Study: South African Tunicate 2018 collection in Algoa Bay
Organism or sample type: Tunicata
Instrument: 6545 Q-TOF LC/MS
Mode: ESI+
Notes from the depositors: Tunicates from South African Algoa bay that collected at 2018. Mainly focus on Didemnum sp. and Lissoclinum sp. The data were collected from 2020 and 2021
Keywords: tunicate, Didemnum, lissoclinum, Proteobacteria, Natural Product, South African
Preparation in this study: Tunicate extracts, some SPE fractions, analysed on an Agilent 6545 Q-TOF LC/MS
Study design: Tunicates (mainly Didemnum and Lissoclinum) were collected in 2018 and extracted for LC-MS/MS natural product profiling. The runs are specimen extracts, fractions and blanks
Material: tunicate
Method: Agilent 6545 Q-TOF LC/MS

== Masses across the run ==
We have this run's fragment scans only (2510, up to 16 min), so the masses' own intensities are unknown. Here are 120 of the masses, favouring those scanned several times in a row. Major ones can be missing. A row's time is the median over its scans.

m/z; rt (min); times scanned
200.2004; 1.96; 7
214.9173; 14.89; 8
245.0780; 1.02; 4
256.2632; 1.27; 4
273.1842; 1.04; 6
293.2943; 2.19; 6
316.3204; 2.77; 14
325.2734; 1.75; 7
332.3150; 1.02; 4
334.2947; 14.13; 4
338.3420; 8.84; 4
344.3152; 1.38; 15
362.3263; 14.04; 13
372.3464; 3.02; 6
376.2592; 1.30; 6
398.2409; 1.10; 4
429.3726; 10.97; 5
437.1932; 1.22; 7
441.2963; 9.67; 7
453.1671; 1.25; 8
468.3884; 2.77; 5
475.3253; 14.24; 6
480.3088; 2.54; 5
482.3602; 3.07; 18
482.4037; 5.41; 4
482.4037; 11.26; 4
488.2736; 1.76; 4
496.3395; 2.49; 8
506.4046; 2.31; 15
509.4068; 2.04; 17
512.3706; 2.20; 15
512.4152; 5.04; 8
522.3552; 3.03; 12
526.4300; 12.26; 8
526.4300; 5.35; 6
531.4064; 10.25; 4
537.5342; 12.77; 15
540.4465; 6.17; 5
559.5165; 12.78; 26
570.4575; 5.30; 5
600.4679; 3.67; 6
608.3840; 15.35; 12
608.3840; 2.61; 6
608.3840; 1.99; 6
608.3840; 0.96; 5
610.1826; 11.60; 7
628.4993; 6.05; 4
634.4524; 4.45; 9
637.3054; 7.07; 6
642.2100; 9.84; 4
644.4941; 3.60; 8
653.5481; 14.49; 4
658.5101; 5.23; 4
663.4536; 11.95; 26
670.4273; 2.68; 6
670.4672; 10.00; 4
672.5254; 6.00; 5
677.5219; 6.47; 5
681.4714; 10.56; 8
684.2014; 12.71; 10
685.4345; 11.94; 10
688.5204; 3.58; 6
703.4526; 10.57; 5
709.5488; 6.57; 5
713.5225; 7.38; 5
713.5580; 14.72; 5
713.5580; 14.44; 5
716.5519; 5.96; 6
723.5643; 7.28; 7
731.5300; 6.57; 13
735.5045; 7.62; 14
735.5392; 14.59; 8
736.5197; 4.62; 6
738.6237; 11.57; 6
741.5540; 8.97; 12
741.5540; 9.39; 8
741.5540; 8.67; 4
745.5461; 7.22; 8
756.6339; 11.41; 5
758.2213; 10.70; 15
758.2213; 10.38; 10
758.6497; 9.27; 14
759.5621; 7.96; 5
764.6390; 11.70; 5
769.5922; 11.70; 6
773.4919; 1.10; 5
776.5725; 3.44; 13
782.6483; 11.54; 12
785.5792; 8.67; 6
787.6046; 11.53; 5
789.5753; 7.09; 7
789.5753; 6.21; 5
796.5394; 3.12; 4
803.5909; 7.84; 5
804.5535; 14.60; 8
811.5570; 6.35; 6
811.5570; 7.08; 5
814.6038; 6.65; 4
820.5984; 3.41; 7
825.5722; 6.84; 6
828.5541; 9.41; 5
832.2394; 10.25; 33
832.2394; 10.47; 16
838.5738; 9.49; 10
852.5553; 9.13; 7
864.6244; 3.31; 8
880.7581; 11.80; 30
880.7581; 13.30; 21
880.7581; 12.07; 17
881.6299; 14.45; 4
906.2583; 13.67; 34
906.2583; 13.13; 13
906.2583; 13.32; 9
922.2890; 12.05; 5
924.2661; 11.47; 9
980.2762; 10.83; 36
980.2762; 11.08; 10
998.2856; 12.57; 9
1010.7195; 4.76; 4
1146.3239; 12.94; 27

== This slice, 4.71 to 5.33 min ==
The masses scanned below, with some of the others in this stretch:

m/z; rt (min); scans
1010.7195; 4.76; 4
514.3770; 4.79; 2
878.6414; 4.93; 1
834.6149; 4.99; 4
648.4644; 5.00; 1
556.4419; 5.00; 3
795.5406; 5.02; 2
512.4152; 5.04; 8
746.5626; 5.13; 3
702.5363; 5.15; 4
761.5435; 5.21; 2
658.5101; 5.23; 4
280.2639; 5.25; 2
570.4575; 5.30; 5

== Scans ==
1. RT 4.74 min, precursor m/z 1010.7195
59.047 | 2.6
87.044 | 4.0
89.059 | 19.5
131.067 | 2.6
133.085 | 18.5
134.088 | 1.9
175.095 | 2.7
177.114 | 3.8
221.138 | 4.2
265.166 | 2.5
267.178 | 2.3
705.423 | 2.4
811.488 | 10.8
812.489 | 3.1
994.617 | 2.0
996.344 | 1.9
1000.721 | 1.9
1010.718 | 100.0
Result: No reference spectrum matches. No formula scored well. By mass alone: 89.059 C4H9O2+, 87.044 C4H7O2+. Commonly read as 89.059 (polyethylene glycol unit), though other structures fit.

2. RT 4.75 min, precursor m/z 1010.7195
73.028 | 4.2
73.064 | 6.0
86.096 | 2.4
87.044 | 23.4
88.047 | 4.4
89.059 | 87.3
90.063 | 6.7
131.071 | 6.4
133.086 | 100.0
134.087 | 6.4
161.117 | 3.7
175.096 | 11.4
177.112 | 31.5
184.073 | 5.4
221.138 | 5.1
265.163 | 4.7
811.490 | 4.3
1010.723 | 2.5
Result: Fragments: 221.138 C10H21O5+, 177.112 C8H17O4+, 175.096 C8H15O4+, 133.086 C6H13O3+, 89.059 C4H9O2+, 87.044 C4H7O2+. Best ion formula, uncertain: C49H104NO19+.
Chance of each structure for C49H100O19 [M+NH4]+: CCCCCCCCCCCCCOCCOCCOCCOCCOCCOCCOCCOCCOCCOCCOCCOCCOCCOCCOCCOCCOCCOCCO (0.38) | CC(C)CCCCCCCCCCOCCOCCOCCOCCOCCOCCOCCOCCOCCOCCOCCOCCOCCOCCOCCOCCOCCOCCO (0.11) | none of these (0.51)

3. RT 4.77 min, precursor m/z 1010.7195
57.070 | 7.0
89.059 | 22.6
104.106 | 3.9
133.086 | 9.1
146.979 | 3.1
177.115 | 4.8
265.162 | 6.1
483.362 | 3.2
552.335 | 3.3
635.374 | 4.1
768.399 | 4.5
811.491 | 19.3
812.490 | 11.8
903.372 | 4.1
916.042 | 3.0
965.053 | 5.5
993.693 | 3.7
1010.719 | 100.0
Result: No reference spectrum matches. No formula scored well. Losses from the precursor: NH3 to 993.693. By mass alone: 133.086 C6H13O3+, 104.106 C5H14NO+, 89.059 C4H9O2+, 57.070 C4H9+. Commonly read as 133.086 (polyethylene glycol unit), 104.106 (choline), 89.059 (polyethylene glycol unit), though other structures fit.

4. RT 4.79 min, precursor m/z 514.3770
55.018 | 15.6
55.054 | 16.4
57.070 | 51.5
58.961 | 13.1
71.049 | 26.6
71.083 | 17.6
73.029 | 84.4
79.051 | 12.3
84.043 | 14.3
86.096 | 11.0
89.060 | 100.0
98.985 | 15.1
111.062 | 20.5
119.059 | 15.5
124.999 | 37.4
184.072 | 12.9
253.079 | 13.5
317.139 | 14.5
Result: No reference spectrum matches. No formula scored well. By mass alone: 89.060 C4H9O2+, 73.029 C3H5O2+, 57.070 C4H9+, 55.054 C4H7+, 55.018 C3H3O+. Commonly read as 89.060 (polyethylene glycol unit), though other structures fit.

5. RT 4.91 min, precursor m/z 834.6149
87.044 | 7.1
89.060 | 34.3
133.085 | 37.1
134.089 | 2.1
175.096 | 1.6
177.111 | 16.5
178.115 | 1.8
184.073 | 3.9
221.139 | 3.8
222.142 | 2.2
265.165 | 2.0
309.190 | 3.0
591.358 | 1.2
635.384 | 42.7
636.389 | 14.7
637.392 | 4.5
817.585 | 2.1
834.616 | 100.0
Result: Likely formula C41H84O15 ([M+NH4]+, ion C41H88NO15+). A better scan would help confirm this.
Chance of each structure for C41H84O15 [M+NH4]+: CCCCCCCCCCCCCOCCOCCOCCOCCOCCOCCOCCOCCOCCOCCOCCOCCOCCOCCO (0.22) | CC(C)CCCCCCCCCCOCCOCCOCCOCCOCCOCCOCCOCCOCCOCCOCCOCCOCCOCCO (0.05) | none of these (0.73)

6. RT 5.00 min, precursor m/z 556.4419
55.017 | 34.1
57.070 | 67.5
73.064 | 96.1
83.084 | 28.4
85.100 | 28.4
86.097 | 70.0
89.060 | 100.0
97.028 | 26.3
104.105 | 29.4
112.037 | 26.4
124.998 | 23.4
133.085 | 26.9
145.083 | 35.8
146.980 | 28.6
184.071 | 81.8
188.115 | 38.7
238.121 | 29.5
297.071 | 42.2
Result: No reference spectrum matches. No formula scored well. By mass alone: 89.060 C4H9O2+, 86.097 C5H12N+, 85.100 C6H13+, 57.070 C4H9+, 55.017 C3H3O+. Commonly read as 89.060 (polyethylene glycol unit), though other structures fit.

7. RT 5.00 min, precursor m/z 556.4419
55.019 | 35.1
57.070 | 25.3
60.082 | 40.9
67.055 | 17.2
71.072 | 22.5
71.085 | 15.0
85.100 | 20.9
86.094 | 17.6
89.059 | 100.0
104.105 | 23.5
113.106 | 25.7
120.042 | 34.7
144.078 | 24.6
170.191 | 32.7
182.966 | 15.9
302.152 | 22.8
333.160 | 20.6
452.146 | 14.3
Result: Assigned ions: 89.059 C4H9O2+, 85.100 C6H13+, 57.070 C4H9+. Best ion formula, uncertain: C28H62NO9+.

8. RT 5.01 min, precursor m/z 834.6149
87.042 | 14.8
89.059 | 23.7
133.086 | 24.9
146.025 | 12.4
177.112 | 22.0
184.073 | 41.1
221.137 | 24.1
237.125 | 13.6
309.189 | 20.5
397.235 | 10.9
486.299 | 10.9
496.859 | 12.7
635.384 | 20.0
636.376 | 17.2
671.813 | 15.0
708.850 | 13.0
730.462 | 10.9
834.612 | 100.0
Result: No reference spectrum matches. No formula scored well. By mass alone: 89.059 C4H9O2+. Commonly read as 89.059 (polyethylene glycol unit), though other structures fit.

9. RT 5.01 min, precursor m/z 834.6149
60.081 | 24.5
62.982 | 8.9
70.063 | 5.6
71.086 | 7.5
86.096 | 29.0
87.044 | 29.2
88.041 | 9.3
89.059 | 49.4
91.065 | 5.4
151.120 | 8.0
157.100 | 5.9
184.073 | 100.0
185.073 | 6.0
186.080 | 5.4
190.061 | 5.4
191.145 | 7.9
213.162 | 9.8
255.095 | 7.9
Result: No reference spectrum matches. No formula scored well. By mass alone: 89.059 C4H9O2+, 87.044 C4H7O2+, 86.096 C5H12N+, 71.086 C5H11+, 60.081 C3H10N+. Commonly read as 89.059 (polyethylene glycol unit), though other structures fit.

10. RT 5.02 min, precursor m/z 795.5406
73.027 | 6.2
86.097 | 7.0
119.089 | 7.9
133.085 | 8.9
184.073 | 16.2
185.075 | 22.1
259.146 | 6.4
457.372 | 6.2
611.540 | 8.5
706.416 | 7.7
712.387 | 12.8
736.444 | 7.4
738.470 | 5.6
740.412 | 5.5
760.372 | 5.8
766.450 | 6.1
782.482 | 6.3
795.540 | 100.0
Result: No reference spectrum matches. No formula scored well. By mass alone: 86.097 C5H12N+.

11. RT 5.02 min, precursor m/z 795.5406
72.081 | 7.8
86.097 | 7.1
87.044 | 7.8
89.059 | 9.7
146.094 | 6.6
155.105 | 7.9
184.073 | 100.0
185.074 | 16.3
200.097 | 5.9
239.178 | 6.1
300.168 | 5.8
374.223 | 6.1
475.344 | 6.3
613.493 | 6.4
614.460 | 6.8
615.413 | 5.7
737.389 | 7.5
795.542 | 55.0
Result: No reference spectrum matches. No formula scored well. By mass alone: 89.059 C4H9O2+, 87.044 C4H7O2+, 86.097 C5H12N+, 72.081 C4H10N+.

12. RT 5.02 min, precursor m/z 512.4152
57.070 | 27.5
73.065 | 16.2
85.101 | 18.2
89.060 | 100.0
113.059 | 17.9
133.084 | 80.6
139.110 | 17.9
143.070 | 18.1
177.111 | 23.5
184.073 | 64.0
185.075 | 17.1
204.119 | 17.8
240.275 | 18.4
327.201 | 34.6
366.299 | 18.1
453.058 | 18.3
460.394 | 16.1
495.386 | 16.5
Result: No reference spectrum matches. No formula scored well. By mass alone: 89.060 C4H9O2+, 85.101 C6H13+, 73.065 C4H9O+, 57.070 C4H9+. Commonly read as 89.060 (polyethylene glycol unit), though other structures fit.

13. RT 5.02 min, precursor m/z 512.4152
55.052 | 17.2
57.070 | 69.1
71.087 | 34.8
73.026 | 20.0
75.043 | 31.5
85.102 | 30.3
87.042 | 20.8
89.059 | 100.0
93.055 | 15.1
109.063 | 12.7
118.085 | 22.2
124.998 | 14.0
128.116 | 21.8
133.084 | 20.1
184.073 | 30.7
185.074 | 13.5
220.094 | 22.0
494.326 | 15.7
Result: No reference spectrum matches. No formula scored well. By mass alone: 93.055 C3H9O3+, 89.059 C4H9O2+, 85.102 C6H13+, 75.043 C3H7O2+, 57.070 C4H9+. Commonly read as 89.059 (polyethylene glycol unit), though other structures fit.

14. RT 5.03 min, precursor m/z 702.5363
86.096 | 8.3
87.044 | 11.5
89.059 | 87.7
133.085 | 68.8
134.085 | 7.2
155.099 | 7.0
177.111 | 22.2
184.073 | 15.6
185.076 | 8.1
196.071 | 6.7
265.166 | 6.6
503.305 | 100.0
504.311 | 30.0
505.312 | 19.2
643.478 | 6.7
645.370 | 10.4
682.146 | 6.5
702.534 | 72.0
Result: Assigned product ions: 503.305 C22H47O12+, 133.085 C6H13O3+, 89.059 C4H9O2+. Best ion formula, uncertain: C35H76NO12+.
Chance of each structure for C35H72O12 [M+NH4]+: CCCCCCCCCCCCCOCCOCCOCCOCCOCCOCCOCCOCCOCCOCCOCCO (0.26) | CCCCCCCCCCCC(C)OCCOCCOCCOCCOCCOCCOCCOCCOCCOCCOCCO (in silico) (0.04) | none of these (0.70)

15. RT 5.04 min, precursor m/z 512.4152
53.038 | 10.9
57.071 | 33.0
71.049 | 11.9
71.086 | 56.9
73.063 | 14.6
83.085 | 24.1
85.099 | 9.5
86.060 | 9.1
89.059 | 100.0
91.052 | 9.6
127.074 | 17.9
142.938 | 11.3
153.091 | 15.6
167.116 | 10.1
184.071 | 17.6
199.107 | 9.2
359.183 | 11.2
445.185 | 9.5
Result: Likely formula C26H54O8 ([M+NH4]+, ion C26H58NO8+).
Chance of each structure for C26H54O8 [M+NH4]+: Dodecylheptaglycol, CCCCCCCCCCCCOCCOCCOCCOCCOCCOCCOCCO (0.38) | none of these (0.62)

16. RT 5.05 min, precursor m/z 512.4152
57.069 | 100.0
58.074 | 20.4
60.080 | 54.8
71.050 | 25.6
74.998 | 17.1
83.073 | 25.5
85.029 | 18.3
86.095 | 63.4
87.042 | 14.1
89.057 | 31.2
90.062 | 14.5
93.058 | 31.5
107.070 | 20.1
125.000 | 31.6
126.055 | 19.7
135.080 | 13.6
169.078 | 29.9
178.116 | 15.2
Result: Fragment formulas: 135.080 C9H11O+, 107.070 C4H11O3+, 85.029 C4H5O2+, 71.050 C4H7O+, 57.069 C4H9+. Best ion formula, uncertain: C26H58NO8+.

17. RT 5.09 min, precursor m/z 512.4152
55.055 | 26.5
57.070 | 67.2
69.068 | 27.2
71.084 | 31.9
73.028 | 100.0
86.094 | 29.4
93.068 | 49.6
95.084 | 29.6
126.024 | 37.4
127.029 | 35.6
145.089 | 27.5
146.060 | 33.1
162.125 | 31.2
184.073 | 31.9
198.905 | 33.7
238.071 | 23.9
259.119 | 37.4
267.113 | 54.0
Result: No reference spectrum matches. No formula scored well. By mass alone: 73.028 C3H5O2+, 57.070 C4H9+, 55.055 C4H7+.

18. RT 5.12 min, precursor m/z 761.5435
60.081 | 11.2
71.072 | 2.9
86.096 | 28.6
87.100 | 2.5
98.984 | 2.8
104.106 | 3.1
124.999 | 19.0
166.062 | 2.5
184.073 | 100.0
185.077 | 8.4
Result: Best ion formula, uncertain: C40H78N2O9P+. A better scan would help confirm this.

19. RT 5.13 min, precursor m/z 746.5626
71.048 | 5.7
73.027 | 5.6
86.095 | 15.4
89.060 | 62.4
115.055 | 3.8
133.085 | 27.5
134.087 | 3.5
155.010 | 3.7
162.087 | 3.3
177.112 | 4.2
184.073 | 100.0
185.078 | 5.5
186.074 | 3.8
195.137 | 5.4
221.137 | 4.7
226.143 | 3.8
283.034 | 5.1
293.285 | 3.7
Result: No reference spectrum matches. No formula scored well. By mass alone: 89.060 C4H9O2+, 86.095 C5H12N+. Commonly read as 89.060 (polyethylene glycol unit), though other structures fit.

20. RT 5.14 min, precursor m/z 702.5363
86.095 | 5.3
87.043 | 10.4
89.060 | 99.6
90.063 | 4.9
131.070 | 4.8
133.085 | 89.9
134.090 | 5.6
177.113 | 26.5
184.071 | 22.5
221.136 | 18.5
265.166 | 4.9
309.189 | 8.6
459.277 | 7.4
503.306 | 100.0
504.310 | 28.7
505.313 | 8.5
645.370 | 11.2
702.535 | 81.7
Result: Assigned ions: 503.306 C22H47O12+, 89.060 C4H9O2+. Likely formula C35H72O12 ([M+NH4]+, ion C35H76NO12+). Class: Organooxygen compounds.
Chance of each structure for C35H72O12 [M+NH4]+: CCCCCCCCCCCCCOCCOCCOCCOCCOCCOCCOCCOCCOCCOCCOCCO (0.46) | CC(C)CCCCCCCCCCOCCOCCOCCOCCOCCOCCOCCOCCOCCOCCOCCO (0.04) | none of these (0.50)

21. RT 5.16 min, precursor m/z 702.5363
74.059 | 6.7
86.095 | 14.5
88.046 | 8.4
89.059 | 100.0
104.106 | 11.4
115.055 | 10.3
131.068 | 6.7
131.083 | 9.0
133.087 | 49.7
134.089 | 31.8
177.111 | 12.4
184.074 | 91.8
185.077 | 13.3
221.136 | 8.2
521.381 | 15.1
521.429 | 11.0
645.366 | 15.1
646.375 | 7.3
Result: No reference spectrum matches. No formula scored well. By mass alone: 133.087 C6H13O3+, 115.055 C9H7+, 89.059 C4H9O2+. Commonly read as 133.087 (polyethylene glycol unit), 89.059 (polyethylene glycol unit), though other structures fit.

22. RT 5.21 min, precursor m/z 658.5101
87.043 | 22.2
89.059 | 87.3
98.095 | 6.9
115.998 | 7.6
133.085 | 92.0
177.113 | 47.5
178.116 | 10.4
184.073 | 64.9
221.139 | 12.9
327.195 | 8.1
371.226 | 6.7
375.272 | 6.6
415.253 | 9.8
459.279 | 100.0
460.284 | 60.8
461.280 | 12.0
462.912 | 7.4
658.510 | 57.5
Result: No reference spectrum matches. No formula scored well. By mass alone: 89.059 C4H9O2+, 87.043 C4H7O2+. Commonly read as 89.059 (polyethylene glycol unit), though other structures fit.

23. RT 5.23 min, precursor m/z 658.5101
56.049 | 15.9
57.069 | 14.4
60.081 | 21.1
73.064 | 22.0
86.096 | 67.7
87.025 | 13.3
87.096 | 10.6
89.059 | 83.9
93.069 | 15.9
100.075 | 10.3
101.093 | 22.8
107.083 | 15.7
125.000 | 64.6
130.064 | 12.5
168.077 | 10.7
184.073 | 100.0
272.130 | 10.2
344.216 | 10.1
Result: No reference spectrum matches. No formula scored well. By mass alone: 89.059 C4H9O2+, 86.096 C5H12N+, 60.081 C3H10N+, 57.069 C4H9+, 56.049 C3H6N+. Commonly read as 89.059 (polyethylene glycol unit), though other structures fit.

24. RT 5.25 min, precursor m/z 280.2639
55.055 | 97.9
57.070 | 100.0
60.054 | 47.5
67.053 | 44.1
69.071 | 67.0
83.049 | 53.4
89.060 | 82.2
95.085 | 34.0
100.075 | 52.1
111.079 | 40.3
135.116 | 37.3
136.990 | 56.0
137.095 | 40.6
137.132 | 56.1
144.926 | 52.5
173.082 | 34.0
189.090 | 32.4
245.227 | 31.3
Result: Fragments: 137.132 C10H17+, 100.075 C5H10NO+, 83.049 C5H7O+, 69.071 C5H9+, 57.070 C4H9+, 55.055 C4H7+. Composition C18H34NO+; not identified further.

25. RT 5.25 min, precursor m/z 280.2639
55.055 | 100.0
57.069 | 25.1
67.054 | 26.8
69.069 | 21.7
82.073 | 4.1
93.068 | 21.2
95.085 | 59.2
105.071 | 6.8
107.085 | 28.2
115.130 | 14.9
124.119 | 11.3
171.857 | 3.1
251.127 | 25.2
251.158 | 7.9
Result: Peaks explained: 107.085 C8H11+, 95.085 C7H11+, 55.055 C4H7+. Composition C18H34NO+; not identified further.

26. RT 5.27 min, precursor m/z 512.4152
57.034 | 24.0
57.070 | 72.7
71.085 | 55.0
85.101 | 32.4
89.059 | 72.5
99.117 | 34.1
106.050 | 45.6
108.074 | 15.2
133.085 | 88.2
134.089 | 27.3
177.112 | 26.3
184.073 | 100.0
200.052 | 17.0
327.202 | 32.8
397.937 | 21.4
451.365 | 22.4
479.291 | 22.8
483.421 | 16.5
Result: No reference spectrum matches. No formula scored well. By mass alone: 106.050 C3H8NO3+, 99.117 C7H15+, 89.059 C4H9O2+, 71.085 C5H11+, 57.070 C4H9+. Commonly read as 89.059 (polyethylene glycol unit), though other structures fit.

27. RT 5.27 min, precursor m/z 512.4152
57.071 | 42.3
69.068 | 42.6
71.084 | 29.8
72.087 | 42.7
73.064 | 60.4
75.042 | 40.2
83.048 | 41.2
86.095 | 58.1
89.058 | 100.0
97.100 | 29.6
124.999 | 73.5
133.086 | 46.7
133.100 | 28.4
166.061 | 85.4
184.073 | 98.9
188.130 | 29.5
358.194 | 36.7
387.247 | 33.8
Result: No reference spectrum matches. No formula scored well. By mass alone: 133.086 C6H13O3+, 57.071 C4H9+. Commonly read as 133.086 (polyethylene glycol unit), though other structures fit.

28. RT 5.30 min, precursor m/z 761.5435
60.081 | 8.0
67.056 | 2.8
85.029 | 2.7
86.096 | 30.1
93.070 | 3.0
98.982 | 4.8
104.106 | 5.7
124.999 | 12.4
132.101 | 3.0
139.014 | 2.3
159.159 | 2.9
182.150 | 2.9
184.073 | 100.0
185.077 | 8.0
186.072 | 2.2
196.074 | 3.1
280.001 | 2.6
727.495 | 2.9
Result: Assigned product ions: 104.106 C5H14NO+, 86.096 C5H12N+, 60.081 C3H10N+. Likely formula C40H74NO9P ([M+NH4]+, ion C40H78N2O9P+). Class: Glycerophospholipids.

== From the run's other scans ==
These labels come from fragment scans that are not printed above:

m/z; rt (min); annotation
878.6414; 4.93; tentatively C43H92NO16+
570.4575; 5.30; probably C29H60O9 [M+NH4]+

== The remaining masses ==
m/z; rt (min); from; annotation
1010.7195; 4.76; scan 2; tentatively C49H104NO19+
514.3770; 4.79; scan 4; unknown
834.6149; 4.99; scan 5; probably C41H84O15 [M+NH4]+
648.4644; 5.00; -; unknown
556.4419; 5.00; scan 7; tentatively C28H62NO9+
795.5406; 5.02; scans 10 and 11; unknown
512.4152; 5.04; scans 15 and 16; probably C26H54O8 [M+NH4]+
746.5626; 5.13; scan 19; unknown
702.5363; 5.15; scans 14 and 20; probably C35H72O12 [M+NH4]+
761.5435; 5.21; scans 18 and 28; probably C40H74NO9P [M+NH4]+
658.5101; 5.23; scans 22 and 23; unknown
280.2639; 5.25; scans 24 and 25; probably C18H34NO+